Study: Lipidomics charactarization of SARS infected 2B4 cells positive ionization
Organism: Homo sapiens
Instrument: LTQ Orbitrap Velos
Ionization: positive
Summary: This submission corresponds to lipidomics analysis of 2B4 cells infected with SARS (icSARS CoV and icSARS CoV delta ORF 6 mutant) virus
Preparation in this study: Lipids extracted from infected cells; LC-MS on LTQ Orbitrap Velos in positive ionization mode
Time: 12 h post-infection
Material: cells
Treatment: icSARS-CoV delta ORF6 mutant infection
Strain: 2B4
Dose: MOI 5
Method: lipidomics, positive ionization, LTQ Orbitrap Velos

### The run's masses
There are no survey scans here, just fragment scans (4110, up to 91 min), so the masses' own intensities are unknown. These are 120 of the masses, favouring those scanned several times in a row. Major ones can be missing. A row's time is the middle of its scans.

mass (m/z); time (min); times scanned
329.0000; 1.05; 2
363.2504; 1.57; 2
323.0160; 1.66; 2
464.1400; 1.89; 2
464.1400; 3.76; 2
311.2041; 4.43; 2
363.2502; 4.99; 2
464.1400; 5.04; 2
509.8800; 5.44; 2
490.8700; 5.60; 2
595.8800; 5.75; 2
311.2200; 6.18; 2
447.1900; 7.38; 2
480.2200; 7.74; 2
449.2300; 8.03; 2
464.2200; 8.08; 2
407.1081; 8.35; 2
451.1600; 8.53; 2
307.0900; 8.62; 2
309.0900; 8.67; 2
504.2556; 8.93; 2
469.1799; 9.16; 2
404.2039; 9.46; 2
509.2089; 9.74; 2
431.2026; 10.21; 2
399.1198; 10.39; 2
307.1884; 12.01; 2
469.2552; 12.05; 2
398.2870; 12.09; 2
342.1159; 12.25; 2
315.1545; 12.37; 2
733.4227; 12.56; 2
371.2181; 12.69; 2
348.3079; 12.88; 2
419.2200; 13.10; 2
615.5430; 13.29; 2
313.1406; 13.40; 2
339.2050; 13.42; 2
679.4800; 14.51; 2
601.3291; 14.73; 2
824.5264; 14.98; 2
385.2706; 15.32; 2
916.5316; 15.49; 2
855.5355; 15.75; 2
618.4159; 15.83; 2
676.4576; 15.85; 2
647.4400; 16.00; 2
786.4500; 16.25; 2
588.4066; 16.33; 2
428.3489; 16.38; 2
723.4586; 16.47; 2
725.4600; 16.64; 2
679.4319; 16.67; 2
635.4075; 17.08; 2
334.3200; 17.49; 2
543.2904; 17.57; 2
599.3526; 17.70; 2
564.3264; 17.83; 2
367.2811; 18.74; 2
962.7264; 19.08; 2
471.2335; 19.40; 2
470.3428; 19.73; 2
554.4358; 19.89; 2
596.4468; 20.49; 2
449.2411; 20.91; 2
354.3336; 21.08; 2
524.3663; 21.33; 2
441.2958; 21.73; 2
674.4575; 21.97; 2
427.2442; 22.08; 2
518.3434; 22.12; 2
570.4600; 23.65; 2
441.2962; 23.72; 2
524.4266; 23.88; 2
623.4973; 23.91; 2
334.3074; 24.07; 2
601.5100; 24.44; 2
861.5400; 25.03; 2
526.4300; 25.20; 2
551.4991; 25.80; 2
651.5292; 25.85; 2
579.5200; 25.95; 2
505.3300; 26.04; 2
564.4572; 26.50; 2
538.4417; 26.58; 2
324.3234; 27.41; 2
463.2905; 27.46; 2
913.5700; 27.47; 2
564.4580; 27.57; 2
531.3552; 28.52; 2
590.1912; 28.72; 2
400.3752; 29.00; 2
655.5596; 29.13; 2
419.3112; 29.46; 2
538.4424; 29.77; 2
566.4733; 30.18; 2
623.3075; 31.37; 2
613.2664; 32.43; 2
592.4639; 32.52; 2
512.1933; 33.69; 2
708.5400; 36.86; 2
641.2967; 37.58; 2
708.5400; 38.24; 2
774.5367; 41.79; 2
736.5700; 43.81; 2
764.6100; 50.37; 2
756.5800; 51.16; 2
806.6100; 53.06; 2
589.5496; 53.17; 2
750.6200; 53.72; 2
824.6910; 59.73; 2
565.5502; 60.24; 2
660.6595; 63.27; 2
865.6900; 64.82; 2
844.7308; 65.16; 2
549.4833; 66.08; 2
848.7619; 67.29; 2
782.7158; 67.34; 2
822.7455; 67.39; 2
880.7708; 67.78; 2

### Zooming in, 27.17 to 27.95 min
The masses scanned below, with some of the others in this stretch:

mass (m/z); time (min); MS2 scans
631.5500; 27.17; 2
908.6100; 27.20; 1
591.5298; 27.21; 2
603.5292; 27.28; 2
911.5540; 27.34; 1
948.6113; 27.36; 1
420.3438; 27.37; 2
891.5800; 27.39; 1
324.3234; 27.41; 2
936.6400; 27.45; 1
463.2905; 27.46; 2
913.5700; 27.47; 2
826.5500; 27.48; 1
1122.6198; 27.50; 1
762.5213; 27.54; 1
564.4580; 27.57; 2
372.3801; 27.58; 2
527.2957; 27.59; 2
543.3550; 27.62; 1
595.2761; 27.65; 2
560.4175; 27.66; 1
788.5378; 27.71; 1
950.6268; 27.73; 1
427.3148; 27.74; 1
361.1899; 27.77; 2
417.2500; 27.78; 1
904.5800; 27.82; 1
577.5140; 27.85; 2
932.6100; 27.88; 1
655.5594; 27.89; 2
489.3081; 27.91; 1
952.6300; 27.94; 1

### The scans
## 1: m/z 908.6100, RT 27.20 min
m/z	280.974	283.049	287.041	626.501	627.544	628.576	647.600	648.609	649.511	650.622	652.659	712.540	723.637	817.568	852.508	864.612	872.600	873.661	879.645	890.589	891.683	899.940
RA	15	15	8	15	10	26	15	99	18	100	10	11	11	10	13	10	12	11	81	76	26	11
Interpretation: Best ion formula, uncertain: C47H91NO13P+. This ion alone may not settle the call.

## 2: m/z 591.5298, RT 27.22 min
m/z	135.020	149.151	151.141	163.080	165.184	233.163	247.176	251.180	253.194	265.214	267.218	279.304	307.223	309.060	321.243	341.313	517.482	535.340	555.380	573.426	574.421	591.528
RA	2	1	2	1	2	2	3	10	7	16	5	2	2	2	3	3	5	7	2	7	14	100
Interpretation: Best ion formula, uncertain: C38H71O4+.

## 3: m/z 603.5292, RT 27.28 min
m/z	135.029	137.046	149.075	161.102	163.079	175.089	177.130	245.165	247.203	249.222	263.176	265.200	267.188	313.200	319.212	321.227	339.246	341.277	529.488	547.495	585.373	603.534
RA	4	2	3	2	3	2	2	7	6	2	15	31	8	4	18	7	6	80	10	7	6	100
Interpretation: Ion formula C39H71O4+; adduct and structure open. This scan alone may not settle the call. Some main peaks are unassigned, so the spectrum may be mixed.

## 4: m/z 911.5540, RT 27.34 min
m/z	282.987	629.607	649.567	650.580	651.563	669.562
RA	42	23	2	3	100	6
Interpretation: Probably PI 38:3, C47H85O13P, as [M+Na]+. This scan alone may not settle the call.

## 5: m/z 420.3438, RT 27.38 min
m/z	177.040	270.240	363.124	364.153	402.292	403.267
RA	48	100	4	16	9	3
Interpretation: Best ion formula, uncertain: C26H46NO3+.
Assigned peaks:
- 270.240 = C16H32NO2+ (C10H14O lost)

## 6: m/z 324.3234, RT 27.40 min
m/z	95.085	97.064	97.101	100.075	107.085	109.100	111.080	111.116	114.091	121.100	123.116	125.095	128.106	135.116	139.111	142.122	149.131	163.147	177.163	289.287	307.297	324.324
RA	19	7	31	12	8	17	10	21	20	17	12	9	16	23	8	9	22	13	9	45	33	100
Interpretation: C21H42NO+; most likely C21H41NO as [M+H]+. No structure assigned.
Assigned peaks:
- 324.324 = C21H42NO+ (precursor)
- 307.297 = C21H39O+ (NH3 lost)
- 289.287 = C21H37+ (H2O + NH3 lost)
- 177.163 = C13H21+
- 163.147 = C12H19+
- 149.131 = C11H17+
- 142.122 = C8H16NO+ (C13H26 lost)
- 139.111 = C9H15O+ (C12H27N lost)
- 135.116 = C10H15+
- 128.106 = C7H14NO+ (C14H28 lost)
- 125.095 = C8H13O+ (C13H29N lost)
- 123.116 = C9H15+
- 121.100 = C9H13+
- 114.091 = C6H12NO+
- 111.116 = C8H15+
- 111.080 = C7H11O+
- 109.100 = C8H13+
- 107.085 = C8H11+
- 100.075 = C5H10NO+
- 97.101 = C7H13+
- 97.064 = C6H9O+
- 95.085 = C7H11+

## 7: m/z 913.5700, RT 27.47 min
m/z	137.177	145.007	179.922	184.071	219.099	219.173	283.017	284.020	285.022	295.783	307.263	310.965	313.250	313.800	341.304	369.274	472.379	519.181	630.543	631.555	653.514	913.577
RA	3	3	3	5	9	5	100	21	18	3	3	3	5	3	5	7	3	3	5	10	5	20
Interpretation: C47H87NaO13P+; most likely C47H87O13P as [M+Na]+. No structure assigned.
Assigned peaks:
- 913.577 = C47H87NaO13P+ (precursor)
- 341.304 = C21H41O3+
- 313.250 = C22H33O+
- 283.017 = C6H13NaO9P+
- 219.173 = C15H23O+
- 219.099 = C13H15O3+

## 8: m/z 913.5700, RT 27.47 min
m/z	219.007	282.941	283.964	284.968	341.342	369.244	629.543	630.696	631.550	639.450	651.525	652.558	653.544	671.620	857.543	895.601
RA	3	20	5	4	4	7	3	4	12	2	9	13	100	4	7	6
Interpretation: Probably PI 40:5, C49H85O13P, as [M+H]+.
Assigned peaks:
- 857.543 = C46H82O12P+ (C3H4O lost)
- 651.525 = C36H76O7P+
- 369.244 = C17H37O8+

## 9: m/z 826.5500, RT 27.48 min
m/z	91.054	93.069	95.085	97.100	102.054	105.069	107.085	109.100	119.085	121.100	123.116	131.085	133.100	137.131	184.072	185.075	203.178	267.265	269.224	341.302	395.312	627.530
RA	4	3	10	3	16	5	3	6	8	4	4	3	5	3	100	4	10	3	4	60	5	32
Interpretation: C45H81NO10P+; most likely C45H80NO10P as [M+H]+. No structure assigned. This scan alone may not settle the call.
Assigned peaks:
- 627.530 = C41H71O4+ (C4H10NO6P lost)
- 395.312 = C24H43O4+
- 341.302 = C21H41O3+
- 203.178 = C15H23+
- 184.072 = C5H15NO4P+
- 133.100 = C10H13+
- 121.100 = C9H13+
- 119.085 = C9H11+
- 109.100 = C8H13+
- 105.069 = C8H9+
- 102.054 = C4H8NO2+
- 95.085 = C7H11+
Possible structures for C45H80NO10P [M+H]+ (probability):
- CCCCCC=CCC=CCC=CCC=CCCCC(=O)OC(COC(=O)CCCCCCCCCCCCCCCCC)COP(=O)(O)OCCNCC(=O)O 0.20
- none of these 0.80

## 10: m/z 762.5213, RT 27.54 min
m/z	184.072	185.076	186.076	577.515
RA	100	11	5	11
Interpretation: C40H77NO10P+; most likely C40H76NO10P as [M+H]+. No structure assigned.
Assigned peaks:
- 577.515 = C37H69O4+ (C3H8NO6P lost)
- 184.072 = C5H15NO4P+

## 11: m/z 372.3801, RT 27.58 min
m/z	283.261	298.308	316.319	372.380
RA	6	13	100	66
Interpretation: Ion formula C23H50NO2+; adduct and structure open.
Assigned peaks:
- 372.380 = C23H50NO2+ (precursor)
- 316.319 = C19H42NO2+ (C4H8 lost)
- 298.308 = C19H40NO+ (C4H10O lost)

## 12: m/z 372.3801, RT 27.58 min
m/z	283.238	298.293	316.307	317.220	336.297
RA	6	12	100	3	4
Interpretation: Ion formula C23H50NO2+; adduct and structure open. This scan alone may not settle the call. Some main peaks are unassigned, so the spectrum may be mixed.

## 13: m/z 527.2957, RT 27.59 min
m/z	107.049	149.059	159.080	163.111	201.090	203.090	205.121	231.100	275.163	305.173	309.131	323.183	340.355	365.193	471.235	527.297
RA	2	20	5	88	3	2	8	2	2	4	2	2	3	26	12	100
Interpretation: C31H43O7+; most likely C31H42O7 as [M+H]+. No structure assigned.
Assigned peaks:
- 527.297 = C31H43O7+ (precursor)
- 471.235 = C27H35O7+ (C4H8 lost)
- 365.193 = C20H29O6+ (C11H14O lost)
- 305.173 = C18H25O4+
- 205.121 = C13H17O2+
- 163.111 = C11H15O+
- 159.080 = C11H11O+
- 149.059 = C9H9O2+
Possible structures (probability):
- CC(C)(C)c1cc(CCC(=O)OCC2(COC(=O)CCc3ccc(O)c(C(C)(C)C)c3)COC2)ccc1O as [M+H]+ (in silico) 0.17
- CC(C)(C)c1cc(CCC(=O)OCC(CO)(CO)COC(=O)CCc2ccc(O)c(C(C)(C)C)c2)ccc1O as [M+H-H2O]+ 0.10
- none of these 0.73

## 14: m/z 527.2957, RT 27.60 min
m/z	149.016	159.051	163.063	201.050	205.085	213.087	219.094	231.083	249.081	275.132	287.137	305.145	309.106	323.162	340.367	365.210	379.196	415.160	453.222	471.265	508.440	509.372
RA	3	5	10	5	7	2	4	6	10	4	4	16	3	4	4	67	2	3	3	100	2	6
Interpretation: Best ion formula, uncertain: C31H43O7+. This scan alone may not settle the call. Some main peaks are unassigned, so the spectrum may be mixed.

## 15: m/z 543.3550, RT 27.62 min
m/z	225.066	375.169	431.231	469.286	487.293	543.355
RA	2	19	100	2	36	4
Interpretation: C33H52O4P+; most likely C33H51O4P as [M+H]+. No structure assigned.
Assigned peaks:
- 543.355 = C33H52O4P+ (precursor)
- 487.293 = C29H44O4P+ (C4H8 lost)
- 431.231 = C25H36O4P+ (C8H16 lost)
- 375.169 = C21H28O4P+ (C12H24 lost)

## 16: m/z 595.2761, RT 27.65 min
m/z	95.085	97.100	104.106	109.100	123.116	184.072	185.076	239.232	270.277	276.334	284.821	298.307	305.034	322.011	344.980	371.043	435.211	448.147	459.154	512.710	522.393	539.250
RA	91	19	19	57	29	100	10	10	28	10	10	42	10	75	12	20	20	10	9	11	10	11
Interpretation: By mass alone: 123.116 C9H15+, 109.100 C8H13+, 104.106 C5H14NO+, 97.100 C7H13+, 95.085 C7H11+. Often a marker: 104.106 (choline); isomers are possible.

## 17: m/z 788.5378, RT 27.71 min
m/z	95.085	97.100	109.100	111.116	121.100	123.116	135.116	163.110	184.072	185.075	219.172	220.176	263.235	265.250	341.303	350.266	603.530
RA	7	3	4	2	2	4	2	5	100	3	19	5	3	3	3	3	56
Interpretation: Level 3: PS 36:2 | C42H78NO10P | [M+H]+. Only the total of carbons and double bonds is known.
Assigned peaks:
- 603.530 = C39H71O4+ (C3H8NO6P lost)
- 219.172 = C15H23O+
- 163.110 = C11H15O+
- 109.100 = C8H13+
- 95.085 = C7H11+

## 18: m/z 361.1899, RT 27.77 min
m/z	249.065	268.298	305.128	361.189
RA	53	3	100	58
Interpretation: Best ion formula, uncertain: C21H30O3P+.
Assigned peaks:
- 361.189 = C21H30O3P+ (precursor)
- 305.128 = C17H22O3P+ (C4H8 lost)
- 249.065 = C13H14O3P+ (C8H16 lost)
Possible structures for C21H29O3P [M+H]+ (probability):
- CC(C)(C)c1ccc(OP(C)(=O)Oc2ccc(C(C)(C)C)cc2)cc1 0.19
- CC(C)(C)c1ccccc1OP(C)(=O)Oc1ccccc1C(C)(C)C (in silico) 0.03
- none of these 0.78

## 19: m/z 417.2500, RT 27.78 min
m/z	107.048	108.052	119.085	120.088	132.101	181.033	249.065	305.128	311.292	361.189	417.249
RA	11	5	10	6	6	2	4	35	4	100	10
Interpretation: Precursor loses C4H8 to 361.189. By mass alone: 132.101 C6H14NO2+, 119.085 C9H11+.

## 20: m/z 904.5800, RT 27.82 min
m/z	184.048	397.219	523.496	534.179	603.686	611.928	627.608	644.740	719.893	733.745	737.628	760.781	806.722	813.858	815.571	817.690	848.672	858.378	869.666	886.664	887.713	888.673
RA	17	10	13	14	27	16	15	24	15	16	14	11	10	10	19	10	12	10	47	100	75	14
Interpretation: Best ion formula, uncertain: C47H87NO13P+. This scan alone may not settle the call. Some main peaks are unassigned, so the spectrum may be mixed.

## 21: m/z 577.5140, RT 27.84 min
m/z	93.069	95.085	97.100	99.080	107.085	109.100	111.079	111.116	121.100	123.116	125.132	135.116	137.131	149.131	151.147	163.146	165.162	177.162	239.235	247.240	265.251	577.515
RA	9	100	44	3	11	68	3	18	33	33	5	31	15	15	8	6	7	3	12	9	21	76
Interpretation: Ion formula C37H69O4+; adduct and structure open.
Assigned peaks:
- 577.515 = C37H69O4+ (precursor)
- 265.251 = C18H33O+
- 247.240 = C18H31+
- 239.235 = C16H31O+
- 165.162 = C12H21+
- 163.146 = C12H19+
- 151.147 = C11H19+
- 149.131 = C11H17+
- 137.131 = C10H17+
- 135.116 = C10H15+
- 125.132 = C9H17+
- 123.116 = C9H15+
- 121.100 = C9H13+
- 111.116 = C8H15+
- 109.100 = C8H13+
- 107.085 = C8H11+
- 97.100 = C7H13+
- 95.085 = C7H11+
- 93.069 = C7H9+

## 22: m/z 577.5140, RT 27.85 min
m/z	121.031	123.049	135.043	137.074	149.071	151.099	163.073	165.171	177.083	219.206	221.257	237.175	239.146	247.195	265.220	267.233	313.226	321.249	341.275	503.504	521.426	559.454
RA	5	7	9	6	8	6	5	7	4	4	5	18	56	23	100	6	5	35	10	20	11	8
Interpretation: Ion formula C37H69O4+; adduct and structure open. This scan alone may not settle the call.

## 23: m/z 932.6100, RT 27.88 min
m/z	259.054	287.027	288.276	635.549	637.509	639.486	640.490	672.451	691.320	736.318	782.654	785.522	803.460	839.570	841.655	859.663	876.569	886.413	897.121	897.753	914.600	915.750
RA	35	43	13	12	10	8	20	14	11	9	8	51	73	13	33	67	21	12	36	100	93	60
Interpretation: Best ion formula, uncertain: C49H91NO13P+. This scan alone may not settle the call.

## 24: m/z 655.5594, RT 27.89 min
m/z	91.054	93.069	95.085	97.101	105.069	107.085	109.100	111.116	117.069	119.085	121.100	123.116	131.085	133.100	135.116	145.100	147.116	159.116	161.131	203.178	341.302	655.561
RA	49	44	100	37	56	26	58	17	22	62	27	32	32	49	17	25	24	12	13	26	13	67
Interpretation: C43H75O4+; most likely C43H76O5 as [M+H-H2O]+. No structure assigned. Class: Glycerolipids.
Assigned peaks:
- 655.561 = C43H75O4+ (precursor)
- 341.302 = C21H41O3+
- 203.178 = C15H23+
- 161.131 = C12H17+
- 159.116 = C12H15+
- 147.116 = C11H15+
- 145.100 = C11H13+
- 135.116 = C10H15+
- 133.100 = C10H13+
- 131.085 = C10H11+
- 123.116 = C9H15+
- 121.100 = C9H13+
- 119.085 = C9H11+
- 117.069 = C9H9+
- 111.116 = C8H15+
- 109.100 = C8H13+
- 107.085 = C8H11+
- 105.069 = C8H9+
- 97.101 = C7H13+
- 95.085 = C7H11+
- 93.069 = C7H9+
- 91.054 = C7H7+

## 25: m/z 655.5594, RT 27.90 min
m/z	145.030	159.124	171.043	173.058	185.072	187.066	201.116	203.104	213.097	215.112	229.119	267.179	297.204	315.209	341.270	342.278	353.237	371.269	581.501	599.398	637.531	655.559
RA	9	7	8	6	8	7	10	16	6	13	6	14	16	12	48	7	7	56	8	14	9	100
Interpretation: Ion formula C43H75O4+; adduct and structure open. This scan alone may not settle the call.

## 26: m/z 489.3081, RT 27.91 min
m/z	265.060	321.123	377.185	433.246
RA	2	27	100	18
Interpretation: C29H46O4P+; most likely C29H45O4P as [M+H]+. No structure assigned.
Assigned peaks:
- 433.246 = C25H38O4P+ (C4H8 lost)
- 377.185 = C21H30O4P+ (C8H16 lost)
- 321.123 = C17H22O4P+ (C12H24 lost)
Possible structures for C29H45O4P [M+H]+ (probability):
- bis(2,4-ditert-butylphenyl) methyl phosphate, COP(=O)(Oc1ccc(C(C)(C)C)cc1C(C)(C)C)Oc1ccc(C(C)(C)C)cc1C(C)(C)C 0.20
- none of these 0.80

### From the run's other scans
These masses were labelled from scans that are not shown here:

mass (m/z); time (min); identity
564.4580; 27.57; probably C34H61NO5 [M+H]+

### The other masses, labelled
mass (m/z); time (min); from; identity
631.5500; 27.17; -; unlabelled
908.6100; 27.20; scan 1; tentatively C47H91NO13P+
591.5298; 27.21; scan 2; tentatively C38H71O4+
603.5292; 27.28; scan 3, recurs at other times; probably C39H71O4+ (the spectrum may be mixed) (perhaps background, or a peak's tail)
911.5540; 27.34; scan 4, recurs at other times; likely PI 38:3, C47H85O13P [M+Na]+ (perhaps background, or a peak's tail)
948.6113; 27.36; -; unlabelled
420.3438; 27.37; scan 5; tentatively C26H46NO3+
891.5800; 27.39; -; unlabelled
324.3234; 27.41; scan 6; probably C21H41NO [M+H]+
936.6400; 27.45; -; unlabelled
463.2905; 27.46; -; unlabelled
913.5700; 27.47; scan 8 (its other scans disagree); likely PI 40:5, C49H85O13P [M+H]+
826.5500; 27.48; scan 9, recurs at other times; probably C45H80NO10P [M+H]+ (perhaps background, or a peak's tail)
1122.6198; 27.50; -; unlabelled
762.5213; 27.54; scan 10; probably C40H76NO10P [M+H]+
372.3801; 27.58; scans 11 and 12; C23H50NO2+
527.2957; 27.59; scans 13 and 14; probably C31H42O7 [M+H]+
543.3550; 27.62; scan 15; probably C33H51O4P [M+H]+
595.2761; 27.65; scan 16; unlabelled
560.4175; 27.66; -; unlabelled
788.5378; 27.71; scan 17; PS 36:2, C42H78NO10P [M+H]+
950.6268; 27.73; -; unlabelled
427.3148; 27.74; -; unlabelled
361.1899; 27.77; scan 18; tentatively C21H30O3P+
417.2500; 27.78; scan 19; unlabelled
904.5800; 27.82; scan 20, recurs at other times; tentatively C47H87NO13P+ (the spectrum may be mixed) (perhaps background, or a peak's tail)
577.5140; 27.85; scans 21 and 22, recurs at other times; C37H69O4+ (perhaps background, or a peak's tail)
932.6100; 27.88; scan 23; tentatively C49H91NO13P+
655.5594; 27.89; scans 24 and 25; probably C43H76O5 [M+H-H2O]+
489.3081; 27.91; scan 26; probably C29H45O4P [M+H]+
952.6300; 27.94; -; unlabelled